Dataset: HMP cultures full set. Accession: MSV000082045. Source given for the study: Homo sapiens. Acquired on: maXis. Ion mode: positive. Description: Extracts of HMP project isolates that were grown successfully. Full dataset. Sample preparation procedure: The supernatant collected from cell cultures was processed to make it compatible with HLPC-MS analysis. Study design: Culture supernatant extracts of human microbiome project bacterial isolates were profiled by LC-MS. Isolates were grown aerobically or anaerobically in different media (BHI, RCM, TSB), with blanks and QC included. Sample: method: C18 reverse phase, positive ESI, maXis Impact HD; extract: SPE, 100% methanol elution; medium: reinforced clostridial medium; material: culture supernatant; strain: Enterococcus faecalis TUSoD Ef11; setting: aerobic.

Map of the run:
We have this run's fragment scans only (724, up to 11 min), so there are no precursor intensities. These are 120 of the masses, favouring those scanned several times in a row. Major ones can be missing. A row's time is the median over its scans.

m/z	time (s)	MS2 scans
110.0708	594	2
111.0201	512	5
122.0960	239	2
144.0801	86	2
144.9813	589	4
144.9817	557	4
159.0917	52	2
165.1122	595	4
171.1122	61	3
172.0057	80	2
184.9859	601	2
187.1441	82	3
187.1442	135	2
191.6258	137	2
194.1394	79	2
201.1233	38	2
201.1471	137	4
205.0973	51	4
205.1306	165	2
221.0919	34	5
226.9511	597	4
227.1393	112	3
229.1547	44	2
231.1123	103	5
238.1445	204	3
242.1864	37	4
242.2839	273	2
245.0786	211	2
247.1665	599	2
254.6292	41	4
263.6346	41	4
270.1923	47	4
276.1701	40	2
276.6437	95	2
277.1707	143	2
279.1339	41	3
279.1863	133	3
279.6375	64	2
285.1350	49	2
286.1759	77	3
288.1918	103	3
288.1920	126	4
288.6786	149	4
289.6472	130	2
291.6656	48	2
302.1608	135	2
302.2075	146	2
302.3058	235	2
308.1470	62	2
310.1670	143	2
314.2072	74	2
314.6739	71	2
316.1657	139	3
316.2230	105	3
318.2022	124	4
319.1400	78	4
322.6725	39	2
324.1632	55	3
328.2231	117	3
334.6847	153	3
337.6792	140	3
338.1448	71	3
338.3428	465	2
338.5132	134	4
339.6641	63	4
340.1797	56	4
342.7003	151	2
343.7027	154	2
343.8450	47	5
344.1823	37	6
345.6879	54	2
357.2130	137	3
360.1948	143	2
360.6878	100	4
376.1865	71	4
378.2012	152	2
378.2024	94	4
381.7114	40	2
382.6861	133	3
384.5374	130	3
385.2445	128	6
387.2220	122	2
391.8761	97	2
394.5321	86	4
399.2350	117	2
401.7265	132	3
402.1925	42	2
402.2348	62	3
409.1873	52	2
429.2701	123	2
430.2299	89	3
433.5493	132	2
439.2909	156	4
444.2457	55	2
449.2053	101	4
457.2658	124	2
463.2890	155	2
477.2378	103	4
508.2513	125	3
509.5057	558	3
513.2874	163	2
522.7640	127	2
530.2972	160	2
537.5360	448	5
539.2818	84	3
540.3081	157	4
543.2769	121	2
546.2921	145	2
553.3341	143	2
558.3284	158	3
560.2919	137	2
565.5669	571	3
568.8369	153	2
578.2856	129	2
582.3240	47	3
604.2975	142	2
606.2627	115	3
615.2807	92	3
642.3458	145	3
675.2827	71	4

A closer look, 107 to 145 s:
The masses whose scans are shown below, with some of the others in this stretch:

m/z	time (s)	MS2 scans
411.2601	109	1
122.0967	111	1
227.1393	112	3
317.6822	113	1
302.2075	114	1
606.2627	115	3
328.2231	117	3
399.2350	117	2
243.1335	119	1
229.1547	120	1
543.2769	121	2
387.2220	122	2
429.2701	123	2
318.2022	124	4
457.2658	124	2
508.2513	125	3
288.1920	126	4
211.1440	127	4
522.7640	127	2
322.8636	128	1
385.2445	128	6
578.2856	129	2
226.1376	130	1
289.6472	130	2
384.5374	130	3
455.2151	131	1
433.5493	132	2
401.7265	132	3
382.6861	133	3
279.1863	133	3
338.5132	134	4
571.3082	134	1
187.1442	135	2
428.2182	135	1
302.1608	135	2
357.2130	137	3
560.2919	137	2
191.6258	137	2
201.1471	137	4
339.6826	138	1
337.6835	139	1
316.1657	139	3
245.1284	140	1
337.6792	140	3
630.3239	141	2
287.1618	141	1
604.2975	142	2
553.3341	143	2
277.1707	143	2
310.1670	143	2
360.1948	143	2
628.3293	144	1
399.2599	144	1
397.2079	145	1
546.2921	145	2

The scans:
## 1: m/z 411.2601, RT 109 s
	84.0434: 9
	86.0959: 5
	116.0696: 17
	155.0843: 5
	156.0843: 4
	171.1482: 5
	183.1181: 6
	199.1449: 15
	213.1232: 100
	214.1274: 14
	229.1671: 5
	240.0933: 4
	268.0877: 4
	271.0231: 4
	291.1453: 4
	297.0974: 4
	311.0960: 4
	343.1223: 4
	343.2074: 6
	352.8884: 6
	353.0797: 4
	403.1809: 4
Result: Likely formula C20H34N4O5 ([M+H]+, ion C20H35N4O5+).
Assigned peaks:
  213.1232 C10H17N2O3+
  199.1449 C10H19N2O2+
  171.1482 C9H19N2O+
  155.0843 C12H11+
  116.0696 C5H10NO2+
  86.0959 C5H12N+
  84.0434 C4H6NO+
Chance of each structure for C20H34N4O5 [M+H]+:
  0.38 CC(C)C(N)C(=O)NC(C(=O)N1CCCC1C(=O)N1CCCC1C(=O)O)C(C)C
  0.03 CC(C)C(N)C(=O)N1CCCC1C(=O)OC(=O)C1CCCN1C(=O)C(N)C(C)C
  0.59 something else

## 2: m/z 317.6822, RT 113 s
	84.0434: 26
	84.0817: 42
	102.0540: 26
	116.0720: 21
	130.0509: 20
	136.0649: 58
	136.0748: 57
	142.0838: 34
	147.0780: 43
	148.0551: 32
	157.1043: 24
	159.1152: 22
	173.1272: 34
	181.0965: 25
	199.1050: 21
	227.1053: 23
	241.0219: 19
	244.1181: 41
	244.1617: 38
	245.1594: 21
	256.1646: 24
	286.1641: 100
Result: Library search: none. No formula scored well. Small ions: 102.0540 C4H8NO2+, 84.0817 C5H10N+.

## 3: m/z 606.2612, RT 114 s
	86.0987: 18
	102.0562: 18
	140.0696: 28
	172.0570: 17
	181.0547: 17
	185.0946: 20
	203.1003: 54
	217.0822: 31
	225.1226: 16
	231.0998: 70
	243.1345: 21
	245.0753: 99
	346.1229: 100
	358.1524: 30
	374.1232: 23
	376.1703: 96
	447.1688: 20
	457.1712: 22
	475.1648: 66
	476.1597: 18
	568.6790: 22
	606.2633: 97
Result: Likely formula C24H39N5O13 ([M+H]+, ion C24H40N5O13+). This scan alone may not settle the call.
Assigned peaks:
  606.2633 precursor
  476.1597 C17H26N5O11+
  475.1648 C18H27N4O11+
  447.1688 C17H27N4O10+
  376.1703 C15H26N3O8+
  346.1229 C13H20N3O8+
  245.0753 C9H13N2O6+
  243.1345 C11H19N2O4+
  231.0998 C14H15O3+
  225.1226 C11H17N2O3+
  217.0822 C8H13N2O5+
  185.0946 C13H13O+
  140.0696 C7H10NO2+

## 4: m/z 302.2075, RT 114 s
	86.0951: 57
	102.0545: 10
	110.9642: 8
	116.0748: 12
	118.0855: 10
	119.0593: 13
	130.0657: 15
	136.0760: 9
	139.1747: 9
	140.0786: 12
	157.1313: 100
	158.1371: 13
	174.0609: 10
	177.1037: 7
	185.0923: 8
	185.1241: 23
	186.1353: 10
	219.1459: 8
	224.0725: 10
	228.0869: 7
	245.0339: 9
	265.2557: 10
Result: Ion formula C14H28N3O4+; adduct and structure open. This scan alone may not settle the call. Much of the strong signal is not assigned to this ion.

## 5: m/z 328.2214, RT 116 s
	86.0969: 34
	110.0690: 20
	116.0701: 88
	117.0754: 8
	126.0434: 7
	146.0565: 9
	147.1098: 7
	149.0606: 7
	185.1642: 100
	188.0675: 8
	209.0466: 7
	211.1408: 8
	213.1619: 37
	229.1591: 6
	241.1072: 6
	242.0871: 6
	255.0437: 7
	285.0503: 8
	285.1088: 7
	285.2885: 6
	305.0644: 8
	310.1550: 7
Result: Likely formula C16H29N3O4 ([M+H]+, ion C16H30N3O4+).
Assigned peaks:
  185.1642 C10H21N2O+
  146.0565 C4H8N3O3+
  116.0701 C5H10NO2+
  86.0969 C5H12N+
Chance of each structure for C16H29N3O4 [M+H]+:
  0.18 Ile-Val-Pro, CCC(C)C(N)C(=O)NC(C(=O)N1CCCC1C(=O)O)C(C)C
  0.13 Leu-Val-Pro, CC(C)CC(N)C(=O)NC(C(=O)N1CCCC1C(=O)O)C(C)C
  0.12 Val-Ile-Pro, CCC(C)C(NC(=O)C(N)C(C)C)C(=O)N1CCCC1C(=O)O
  0.12 Val-Leu-Pro, CC(C)CC(NC(=O)C(N)C(C)C)C(=O)N1CCCC1C(=O)O
  0.45 something else

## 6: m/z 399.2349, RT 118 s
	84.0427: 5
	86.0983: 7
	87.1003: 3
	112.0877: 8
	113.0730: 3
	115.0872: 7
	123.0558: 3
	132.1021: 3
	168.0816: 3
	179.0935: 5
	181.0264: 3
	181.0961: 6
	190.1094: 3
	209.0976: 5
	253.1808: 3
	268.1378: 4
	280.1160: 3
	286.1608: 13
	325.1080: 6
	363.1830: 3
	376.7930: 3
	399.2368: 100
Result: Likely formula C17H30N6O5 ([M+H]+, ion C17H31N6O5+). This scan alone may not settle the call.
Assigned peaks:
  399.2368 precursor
  286.1608 C12H22N4O4+•
  280.1160 C14H18NO5+
  268.1378 C11H18N5O3+
  181.0961 C9H13N2O2+
  168.0816 C12H10N+
  132.1021 C6H14NO2+
  123.0558 C6H7N2O+
  115.0872 C5H11N2O+

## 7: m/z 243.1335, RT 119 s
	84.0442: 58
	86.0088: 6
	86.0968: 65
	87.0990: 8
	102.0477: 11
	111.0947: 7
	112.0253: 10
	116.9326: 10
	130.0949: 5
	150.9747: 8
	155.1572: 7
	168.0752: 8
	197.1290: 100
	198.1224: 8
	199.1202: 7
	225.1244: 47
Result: Likely formula C11H18N2O4 ([M+H]+, ion C11H19N2O4+). Class: Carboxylic acids and derivatives.
Assigned peaks:
  225.1244 C11H17N2O3+ loss of H2O
  197.1290 C10H17N2O2+ loss of CH2O2
  112.0253 C4H4N2O2+•
  86.0968 C5H12N+
  84.0442 C4H6NO+
Chance of each structure for C11H18N2O4 [M+H]+:
  0.07 3-(5-butan-2-yl-3,6-dioxopiperazin-2-yl)propanoic acid, CCC(C)C1NC(=O)C(CCC(=O)O)NC1=O
  0.06 PyroglutamylIsoleucine, CCC(C)C(NC(=O)C1CCC(=O)N1)C(=O)O
  0.05 Pyroglutamylleucine, CC(C)CC(NC(=O)C1CCC(=O)N1)C(=O)O
  0.82 something else

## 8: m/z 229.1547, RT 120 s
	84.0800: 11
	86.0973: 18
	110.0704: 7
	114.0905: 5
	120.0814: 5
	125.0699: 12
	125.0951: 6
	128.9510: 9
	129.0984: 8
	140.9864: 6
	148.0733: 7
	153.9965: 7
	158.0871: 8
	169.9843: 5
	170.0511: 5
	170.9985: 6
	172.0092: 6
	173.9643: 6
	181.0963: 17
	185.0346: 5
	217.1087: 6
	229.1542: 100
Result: Ion formula probably C11H21N2O3+.

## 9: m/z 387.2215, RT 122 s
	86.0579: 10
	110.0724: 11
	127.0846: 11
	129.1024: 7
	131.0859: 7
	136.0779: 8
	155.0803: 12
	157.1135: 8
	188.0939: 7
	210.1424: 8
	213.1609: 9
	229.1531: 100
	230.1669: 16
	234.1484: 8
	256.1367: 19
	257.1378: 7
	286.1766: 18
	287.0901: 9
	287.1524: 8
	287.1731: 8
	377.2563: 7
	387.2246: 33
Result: Likely formula C17H30N4O6 ([M+H]+, ion C17H31N4O6+). This scan alone may not settle the call.
Assigned peaks:
  387.2246 precursor
  234.1484 C14H20NO2+
  229.1531 C11H21N2O3+
  155.0803 C7H11N2O2+
  131.0859 C10H11+
  129.1024 C6H13N2O+

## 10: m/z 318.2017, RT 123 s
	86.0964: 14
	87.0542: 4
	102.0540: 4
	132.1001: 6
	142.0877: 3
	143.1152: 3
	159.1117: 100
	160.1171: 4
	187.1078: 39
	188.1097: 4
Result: Ion formula probably C14H28N3O5+.
Assigned peaks:
  187.1078 C8H15N2O3+
  159.1117 C7H15N2O2+
  102.0540 C4H8NO2+
  86.0964 C5H12N+

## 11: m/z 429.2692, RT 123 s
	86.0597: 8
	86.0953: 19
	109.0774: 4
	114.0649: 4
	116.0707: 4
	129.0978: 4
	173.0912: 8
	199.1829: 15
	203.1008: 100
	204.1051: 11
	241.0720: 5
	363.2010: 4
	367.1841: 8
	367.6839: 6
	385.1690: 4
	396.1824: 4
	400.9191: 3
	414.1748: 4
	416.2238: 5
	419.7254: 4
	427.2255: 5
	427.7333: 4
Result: Ion formula probably C20H37N4O6+. This scan alone may not settle the call.
Assigned peaks:
  363.2010 C18H27N4O4+
  203.1008 C8H15N2O4+
  173.0912 C7H13N2O3+
  86.0953 C5H12N+
  86.0597 C4H8NO+

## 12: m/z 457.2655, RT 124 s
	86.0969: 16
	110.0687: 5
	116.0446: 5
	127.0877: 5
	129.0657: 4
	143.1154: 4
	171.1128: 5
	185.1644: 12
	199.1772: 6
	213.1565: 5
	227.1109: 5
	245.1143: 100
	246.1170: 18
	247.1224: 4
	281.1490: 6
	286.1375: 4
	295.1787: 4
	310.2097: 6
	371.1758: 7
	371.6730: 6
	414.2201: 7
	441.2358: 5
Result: Ion formula probably C21H37N4O7+.
Assigned peaks:
  441.2358 C20H33N4O7+ loss of CH4
  414.2201 C19H32N3O7+ loss of C2H5N
  310.2097 C16H28N3O3+
  295.1787 C19H23N2O+
  281.1490 C14H21N2O4+
  245.1143 C10H17N2O5+
  227.1109 C8H19O7+
  185.1644 C10H21N2O+
  171.1128 C8H15N2O2+
  129.0657 C5H9N2O2+
  116.0446 C3H6N3O2+
  86.0969 C5H12N+

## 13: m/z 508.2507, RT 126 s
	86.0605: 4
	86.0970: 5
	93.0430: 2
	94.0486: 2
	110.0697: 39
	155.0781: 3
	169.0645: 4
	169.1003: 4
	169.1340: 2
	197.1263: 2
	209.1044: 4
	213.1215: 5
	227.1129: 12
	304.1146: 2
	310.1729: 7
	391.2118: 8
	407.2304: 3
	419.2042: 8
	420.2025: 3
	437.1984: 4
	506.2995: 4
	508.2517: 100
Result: Ion formula probably C22H34N7O7+. This scan alone may not settle the call.
Assigned peaks:
  508.2517 precursor
  437.1984 C20H29N4O7+ loss of C2H5N3
  419.2042 C19H27N6O5+ loss of C3H7NO2
  407.2304 C20H31N4O5+
  209.1044 C11H15NO3+•
  169.1340 C9H17N2O+
  169.1003 C13H13+
  169.0645 C12H9O+
  110.0697 C5H8N3+
  94.0486 C2H8NO3+
  86.0970 C5H12N+
  86.0605 C4H8NO+

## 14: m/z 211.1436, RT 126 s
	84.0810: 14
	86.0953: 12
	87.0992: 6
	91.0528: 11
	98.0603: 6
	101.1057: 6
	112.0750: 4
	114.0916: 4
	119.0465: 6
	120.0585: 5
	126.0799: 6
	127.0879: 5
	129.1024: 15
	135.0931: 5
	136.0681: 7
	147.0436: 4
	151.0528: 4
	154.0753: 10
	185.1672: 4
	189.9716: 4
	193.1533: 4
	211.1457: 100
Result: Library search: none. Formula candidates: C11H19N2O2+, score 0.81. Assuming C11H19N2O2+: assigned ions: 129.1024 C6H13N2O+, 114.0916 C6H12NO+, 112.0750 C6H10NO+, 98.0603 C5H8NO+, 91.0528 C7H7+, 86.0953 C5H12N+, 84.0810 C5H10N+.

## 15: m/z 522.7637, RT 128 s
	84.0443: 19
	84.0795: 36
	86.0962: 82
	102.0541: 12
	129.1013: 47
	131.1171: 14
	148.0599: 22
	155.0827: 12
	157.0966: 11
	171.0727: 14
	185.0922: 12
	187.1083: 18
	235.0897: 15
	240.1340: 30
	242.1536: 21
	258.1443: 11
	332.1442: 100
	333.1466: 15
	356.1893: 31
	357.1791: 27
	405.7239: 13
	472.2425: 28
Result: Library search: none. No formula scored well. Small ions: 102.0541 C4H8NO2+, 86.0962 C5H12N+, 84.0795 C5H10N+, 84.0443 C4H6NO+.

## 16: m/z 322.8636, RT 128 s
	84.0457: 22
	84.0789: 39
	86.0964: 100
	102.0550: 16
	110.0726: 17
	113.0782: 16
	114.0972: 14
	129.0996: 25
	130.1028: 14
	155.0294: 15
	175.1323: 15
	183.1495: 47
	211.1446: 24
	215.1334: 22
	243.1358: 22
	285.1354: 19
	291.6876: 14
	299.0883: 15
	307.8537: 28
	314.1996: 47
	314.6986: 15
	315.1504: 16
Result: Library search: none. No formula scored well. Small ions: 102.0550 C4H8NO2+, 86.0964 C5H12N+.

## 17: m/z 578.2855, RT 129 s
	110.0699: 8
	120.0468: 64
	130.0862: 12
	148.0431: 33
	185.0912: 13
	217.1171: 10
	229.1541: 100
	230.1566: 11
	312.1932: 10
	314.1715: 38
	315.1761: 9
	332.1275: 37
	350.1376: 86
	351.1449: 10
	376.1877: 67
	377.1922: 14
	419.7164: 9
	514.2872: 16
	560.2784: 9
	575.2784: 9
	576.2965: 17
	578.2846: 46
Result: Likely formula C24H43N5O9S ([M+H]+, ion C24H44N5O9S+).
Assigned peaks:
  578.2846 precursor
  350.1376 C13H24N3O6S+
  332.1275 C13H22N3O5S+
  229.1541 C11H21N2O3+
  217.1171 C9H17N2O4+
  185.0912 C8H13N2O3+
  148.0431 C5H10NO2S+
  130.0862 C6H12NO2+
  120.0468 C4H10NOS+
  110.0699 C5H8N3+
Chance of each structure for C24H43N5O9S [M+H]+:
  0.07 CC(C)CC(NC(=O)C1CCCN1C(=O)C(CCS(C)=O)NC(=O)C(NC(=O)C(N)C(C)O)C(C)O)C(=O)O (in silico)
  0.03 CCC(C)C(NC(=O)C1CCCN1C(=O)C(CCS(C)=O)NC(=O)C(NC(=O)C(N)C(C)O)C(C)O)C(=O)O (in silico)
  0.90 something else

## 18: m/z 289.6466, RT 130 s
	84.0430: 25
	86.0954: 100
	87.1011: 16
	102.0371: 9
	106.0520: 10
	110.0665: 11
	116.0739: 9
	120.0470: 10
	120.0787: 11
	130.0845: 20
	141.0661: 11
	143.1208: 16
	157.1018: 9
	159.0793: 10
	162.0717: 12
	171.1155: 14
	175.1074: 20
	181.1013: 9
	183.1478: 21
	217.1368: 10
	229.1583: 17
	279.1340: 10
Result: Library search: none. No formula scored well. Small ions: 86.0954 C5H12N+.

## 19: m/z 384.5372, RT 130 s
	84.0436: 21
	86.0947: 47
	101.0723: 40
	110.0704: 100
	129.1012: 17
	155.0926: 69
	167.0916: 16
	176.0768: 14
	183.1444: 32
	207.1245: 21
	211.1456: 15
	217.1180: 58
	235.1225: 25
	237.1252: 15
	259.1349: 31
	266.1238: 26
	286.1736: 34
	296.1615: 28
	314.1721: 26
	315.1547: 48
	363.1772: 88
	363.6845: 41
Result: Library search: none. No formula scored well.

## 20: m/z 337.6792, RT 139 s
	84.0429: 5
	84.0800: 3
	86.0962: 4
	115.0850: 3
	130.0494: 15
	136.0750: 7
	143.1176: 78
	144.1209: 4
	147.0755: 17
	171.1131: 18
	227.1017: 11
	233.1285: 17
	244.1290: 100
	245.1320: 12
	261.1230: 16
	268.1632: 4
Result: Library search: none. No formula scored well. Small ions: 130.0494 C5H8NO3+.

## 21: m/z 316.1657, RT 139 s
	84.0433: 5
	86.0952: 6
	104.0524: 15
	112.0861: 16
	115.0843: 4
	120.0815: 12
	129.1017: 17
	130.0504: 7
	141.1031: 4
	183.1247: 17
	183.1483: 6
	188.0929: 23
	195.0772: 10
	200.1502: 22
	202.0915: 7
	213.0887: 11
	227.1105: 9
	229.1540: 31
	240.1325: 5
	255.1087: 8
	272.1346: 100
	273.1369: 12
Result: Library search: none. No formula scored well. Small ions: 120.0815 C8H10N+, 86.0952 C5H12N+.

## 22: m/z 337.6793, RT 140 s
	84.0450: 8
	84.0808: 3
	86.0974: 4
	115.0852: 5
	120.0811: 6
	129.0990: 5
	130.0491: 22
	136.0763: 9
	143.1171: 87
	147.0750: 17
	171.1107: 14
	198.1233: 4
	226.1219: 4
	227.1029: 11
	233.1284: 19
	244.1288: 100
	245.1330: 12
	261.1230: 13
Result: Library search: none. No formula scored well. Small ions: 136.0763 C8H10NO+, 130.0491 C5H8NO3+, 120.0811 C8H10N+, 84.0450 C4H6NO+.

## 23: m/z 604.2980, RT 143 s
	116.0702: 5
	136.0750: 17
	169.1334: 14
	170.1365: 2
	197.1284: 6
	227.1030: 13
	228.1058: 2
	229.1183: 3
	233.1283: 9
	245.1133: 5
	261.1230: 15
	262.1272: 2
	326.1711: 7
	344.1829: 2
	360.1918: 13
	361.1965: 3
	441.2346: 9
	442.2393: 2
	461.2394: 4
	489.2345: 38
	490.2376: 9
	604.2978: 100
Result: Likely beta-casochemotide-1, CC(C)C(NC(=O)C1CCCN1C(=O)C(N)Cc1ccc(O)cc1)C(=O)NC(CCC(=O)O)C(=O)N1CCCC1C(=O)O or a close isomer (C29H41N5O9, [M+H]+). Class: Polypeptides.
Assigned peaks:
  604.2978 precursor
  489.2345 C24H33N4O7+
  360.1918 C19H26N3O4+
  326.1711 C15H24N3O5+
  261.1230 C14H17N2O3+
  245.1133 C10H17N2O5+
  233.1283 C13H17N2O2+
  229.1183 C10H17N2O4+
  227.1030 C10H15N2O4+
  197.1284 C10H17N2O2+
  169.1334 C9H17N2O+
  136.0750 C8H10NO+
  116.0702 C5H10NO2+

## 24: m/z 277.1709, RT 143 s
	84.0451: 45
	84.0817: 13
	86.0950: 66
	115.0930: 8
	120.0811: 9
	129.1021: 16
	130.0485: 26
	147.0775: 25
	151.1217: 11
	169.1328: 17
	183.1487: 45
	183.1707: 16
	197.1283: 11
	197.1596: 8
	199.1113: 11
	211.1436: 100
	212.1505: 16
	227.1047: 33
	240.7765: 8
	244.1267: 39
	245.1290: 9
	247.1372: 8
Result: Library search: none. No formula scored well. Small ions: 120.0811 C8H10N+, 86.0950 C5H12N+, 84.0817 C5H10N+, 84.0451 C4H6NO+.

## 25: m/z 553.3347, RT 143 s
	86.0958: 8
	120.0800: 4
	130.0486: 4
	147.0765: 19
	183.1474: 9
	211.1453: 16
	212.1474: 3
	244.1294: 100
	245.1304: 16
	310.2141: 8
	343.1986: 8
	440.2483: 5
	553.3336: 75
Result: Tentatively CC(C)CC(N)C(=O)N1CCCC1C(=O)NC(C(=O)N1CCCC1C(=O)NC(CCC(N)=O)C(=O)O)C(C)C or a related isomer (C26H44N6O7, [M+H]+).
Assigned peaks:
  553.3336 precursor
  440.2483 C20H34N5O6+
  244.1294 C10H18N3O4+
  147.0765 C5H11N2O3+
  130.0486 C5H8NO3+
  120.0800 C8H10N+
  86.0958 C5H12N+

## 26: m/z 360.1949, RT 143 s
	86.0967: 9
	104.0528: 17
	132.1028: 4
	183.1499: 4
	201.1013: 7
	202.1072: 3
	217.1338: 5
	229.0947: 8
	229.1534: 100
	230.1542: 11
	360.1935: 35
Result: Likely formula C16H29N3O4S ([M+H]+, ion C16H30N3O4S+).
Assigned peaks:
  360.1935 precursor
  229.1534 C11H21N2O3+
  217.1338 C13H17N2O+
  104.0528 C4H10NS+
  86.0967 C5H12N+
Chance of each structure for C16H29N3O4S [M+H]+:
  0.26 Met-Pro-Ile, CCC(C)C(NC(=O)C1CCCN1C(=O)C(N)CCSC)C(=O)O
  0.21 Met-Pro-Leu, CSCCC(N)C(=O)N1CCCC1C(=O)NC(CC(C)C)C(=O)O
  0.53 something else

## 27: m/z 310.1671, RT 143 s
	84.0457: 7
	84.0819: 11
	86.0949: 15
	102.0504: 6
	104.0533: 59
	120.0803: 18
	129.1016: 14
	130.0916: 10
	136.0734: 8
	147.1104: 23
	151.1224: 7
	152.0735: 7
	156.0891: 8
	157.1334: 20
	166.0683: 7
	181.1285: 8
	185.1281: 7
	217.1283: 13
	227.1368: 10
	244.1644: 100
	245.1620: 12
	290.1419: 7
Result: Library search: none. No formula scored well. Small ions: 151.1224 C9H15N2+, 120.0803 C8H10N+, 86.0949 C5H12N+.

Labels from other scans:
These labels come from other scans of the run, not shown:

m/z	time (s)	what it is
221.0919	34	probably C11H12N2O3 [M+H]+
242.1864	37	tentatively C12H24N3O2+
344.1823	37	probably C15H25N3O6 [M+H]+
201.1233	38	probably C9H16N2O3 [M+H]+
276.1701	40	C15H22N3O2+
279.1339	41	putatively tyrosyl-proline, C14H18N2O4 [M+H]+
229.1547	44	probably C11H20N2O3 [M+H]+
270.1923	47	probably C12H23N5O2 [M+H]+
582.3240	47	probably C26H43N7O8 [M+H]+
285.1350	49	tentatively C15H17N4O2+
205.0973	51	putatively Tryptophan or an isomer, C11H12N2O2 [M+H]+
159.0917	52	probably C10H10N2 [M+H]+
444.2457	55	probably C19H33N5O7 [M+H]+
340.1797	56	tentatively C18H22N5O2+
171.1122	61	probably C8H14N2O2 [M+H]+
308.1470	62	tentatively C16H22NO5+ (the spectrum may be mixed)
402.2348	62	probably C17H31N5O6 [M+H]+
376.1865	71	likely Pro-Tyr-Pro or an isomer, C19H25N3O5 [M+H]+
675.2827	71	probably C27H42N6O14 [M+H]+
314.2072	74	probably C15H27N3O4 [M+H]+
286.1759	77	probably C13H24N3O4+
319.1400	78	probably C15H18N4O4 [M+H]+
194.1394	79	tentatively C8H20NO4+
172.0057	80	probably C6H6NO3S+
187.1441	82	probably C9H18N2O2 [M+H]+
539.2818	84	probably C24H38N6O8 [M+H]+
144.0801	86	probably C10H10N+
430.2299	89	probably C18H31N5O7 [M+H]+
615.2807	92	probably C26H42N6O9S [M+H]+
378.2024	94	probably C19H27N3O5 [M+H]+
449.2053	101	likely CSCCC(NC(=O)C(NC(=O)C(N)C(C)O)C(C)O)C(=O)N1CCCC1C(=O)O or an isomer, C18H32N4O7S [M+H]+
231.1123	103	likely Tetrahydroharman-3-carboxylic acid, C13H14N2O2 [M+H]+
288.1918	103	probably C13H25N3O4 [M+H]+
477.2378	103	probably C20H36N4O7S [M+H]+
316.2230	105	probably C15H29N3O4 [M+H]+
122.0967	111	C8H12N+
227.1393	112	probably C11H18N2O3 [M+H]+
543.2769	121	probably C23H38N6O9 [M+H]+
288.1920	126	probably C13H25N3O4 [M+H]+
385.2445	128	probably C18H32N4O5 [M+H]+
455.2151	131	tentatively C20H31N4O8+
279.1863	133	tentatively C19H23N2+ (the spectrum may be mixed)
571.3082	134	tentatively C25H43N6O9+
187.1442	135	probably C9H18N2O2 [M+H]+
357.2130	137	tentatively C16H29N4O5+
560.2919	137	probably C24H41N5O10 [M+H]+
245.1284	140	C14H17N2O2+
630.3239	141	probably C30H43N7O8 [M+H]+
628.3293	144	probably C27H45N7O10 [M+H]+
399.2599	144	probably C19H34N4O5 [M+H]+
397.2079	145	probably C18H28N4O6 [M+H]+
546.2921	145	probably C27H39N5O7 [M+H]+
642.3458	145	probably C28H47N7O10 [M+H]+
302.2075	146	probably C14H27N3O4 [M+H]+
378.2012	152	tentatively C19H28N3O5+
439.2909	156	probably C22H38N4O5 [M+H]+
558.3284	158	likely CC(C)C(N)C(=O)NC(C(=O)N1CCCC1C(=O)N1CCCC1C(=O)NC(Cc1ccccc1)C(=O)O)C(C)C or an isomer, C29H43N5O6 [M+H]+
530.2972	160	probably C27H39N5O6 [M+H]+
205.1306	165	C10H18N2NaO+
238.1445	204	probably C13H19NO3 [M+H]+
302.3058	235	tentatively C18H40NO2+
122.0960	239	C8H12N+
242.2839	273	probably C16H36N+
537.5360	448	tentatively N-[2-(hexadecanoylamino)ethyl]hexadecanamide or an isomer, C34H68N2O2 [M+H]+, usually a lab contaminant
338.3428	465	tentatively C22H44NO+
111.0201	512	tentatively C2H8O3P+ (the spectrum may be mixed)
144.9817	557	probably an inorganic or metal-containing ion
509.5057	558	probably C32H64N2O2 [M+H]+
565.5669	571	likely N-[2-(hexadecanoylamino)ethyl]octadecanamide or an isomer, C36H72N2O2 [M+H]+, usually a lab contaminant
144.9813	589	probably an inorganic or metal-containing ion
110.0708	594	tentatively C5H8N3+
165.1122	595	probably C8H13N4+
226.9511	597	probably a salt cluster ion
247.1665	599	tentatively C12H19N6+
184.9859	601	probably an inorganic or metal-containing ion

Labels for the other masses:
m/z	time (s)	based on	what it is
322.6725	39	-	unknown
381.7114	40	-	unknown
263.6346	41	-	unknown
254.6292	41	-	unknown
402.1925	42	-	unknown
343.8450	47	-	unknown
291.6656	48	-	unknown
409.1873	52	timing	probably [2M+H]+ of the molecule that gives 205.0973 (putatively Tryptophan or an isomer)
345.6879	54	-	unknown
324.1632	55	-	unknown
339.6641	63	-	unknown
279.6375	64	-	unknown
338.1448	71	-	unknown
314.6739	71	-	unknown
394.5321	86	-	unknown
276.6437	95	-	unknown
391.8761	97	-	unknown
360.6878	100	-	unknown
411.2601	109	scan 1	probably C20H34N4O5 [M+H]+
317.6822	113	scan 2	unknown
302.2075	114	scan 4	probably C14H28N3O4+ (the spectrum may be mixed)
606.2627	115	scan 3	probably C24H39N5O13 [M+H]+
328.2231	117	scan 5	probably C16H29N3O4 [M+H]+
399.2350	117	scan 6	probably C17H30N6O5 [M+H]+
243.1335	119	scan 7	probably C11H18N2O4 [M+H]+
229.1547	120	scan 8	tentatively C11H21N2O3+
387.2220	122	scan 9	probably C17H30N4O6 [M+H]+
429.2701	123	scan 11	tentatively C20H37N4O6+
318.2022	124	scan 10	tentatively C14H28N3O5+
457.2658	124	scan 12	tentatively C21H37N4O7+
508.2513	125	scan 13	tentatively C22H34N7O7+
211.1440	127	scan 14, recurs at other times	unknown (perhaps background, or a peak's tail)
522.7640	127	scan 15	unknown
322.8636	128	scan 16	unknown
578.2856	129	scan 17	probably C24H43N5O9S [M+H]+
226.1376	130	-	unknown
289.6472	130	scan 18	unknown
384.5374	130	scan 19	unknown
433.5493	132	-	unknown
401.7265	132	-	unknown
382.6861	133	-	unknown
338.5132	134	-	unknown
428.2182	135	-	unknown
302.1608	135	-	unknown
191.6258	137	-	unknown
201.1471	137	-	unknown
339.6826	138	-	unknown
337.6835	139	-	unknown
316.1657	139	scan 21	unknown
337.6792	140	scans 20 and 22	unknown
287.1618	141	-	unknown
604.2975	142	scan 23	likely beta-casochemotide-1 or an isomer, C29H41N5O9 [M+H]+
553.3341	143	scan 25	tentatively CC(C)CC(N)C(=O)N1CCCC1C(=O)NC(C(=O)N1CCCC1C(=O)NC(CCC(N)=O)C(=O)O)C(C)C or an isomer, C26H44N6O7 [M+H]+
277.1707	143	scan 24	unknown
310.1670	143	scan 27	unknown
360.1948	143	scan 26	probably C16H29N3O4S [M+H]+
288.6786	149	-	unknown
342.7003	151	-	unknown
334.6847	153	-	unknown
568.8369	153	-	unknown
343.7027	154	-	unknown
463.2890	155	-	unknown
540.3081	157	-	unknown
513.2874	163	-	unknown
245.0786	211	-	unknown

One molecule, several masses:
- At 51 s, 2 masses probably come from one molecule, putatively Tryptophan or an isomer (C11H12N2O2): 205.0973 [M+H]+ and 409.1873 [2M+H]+.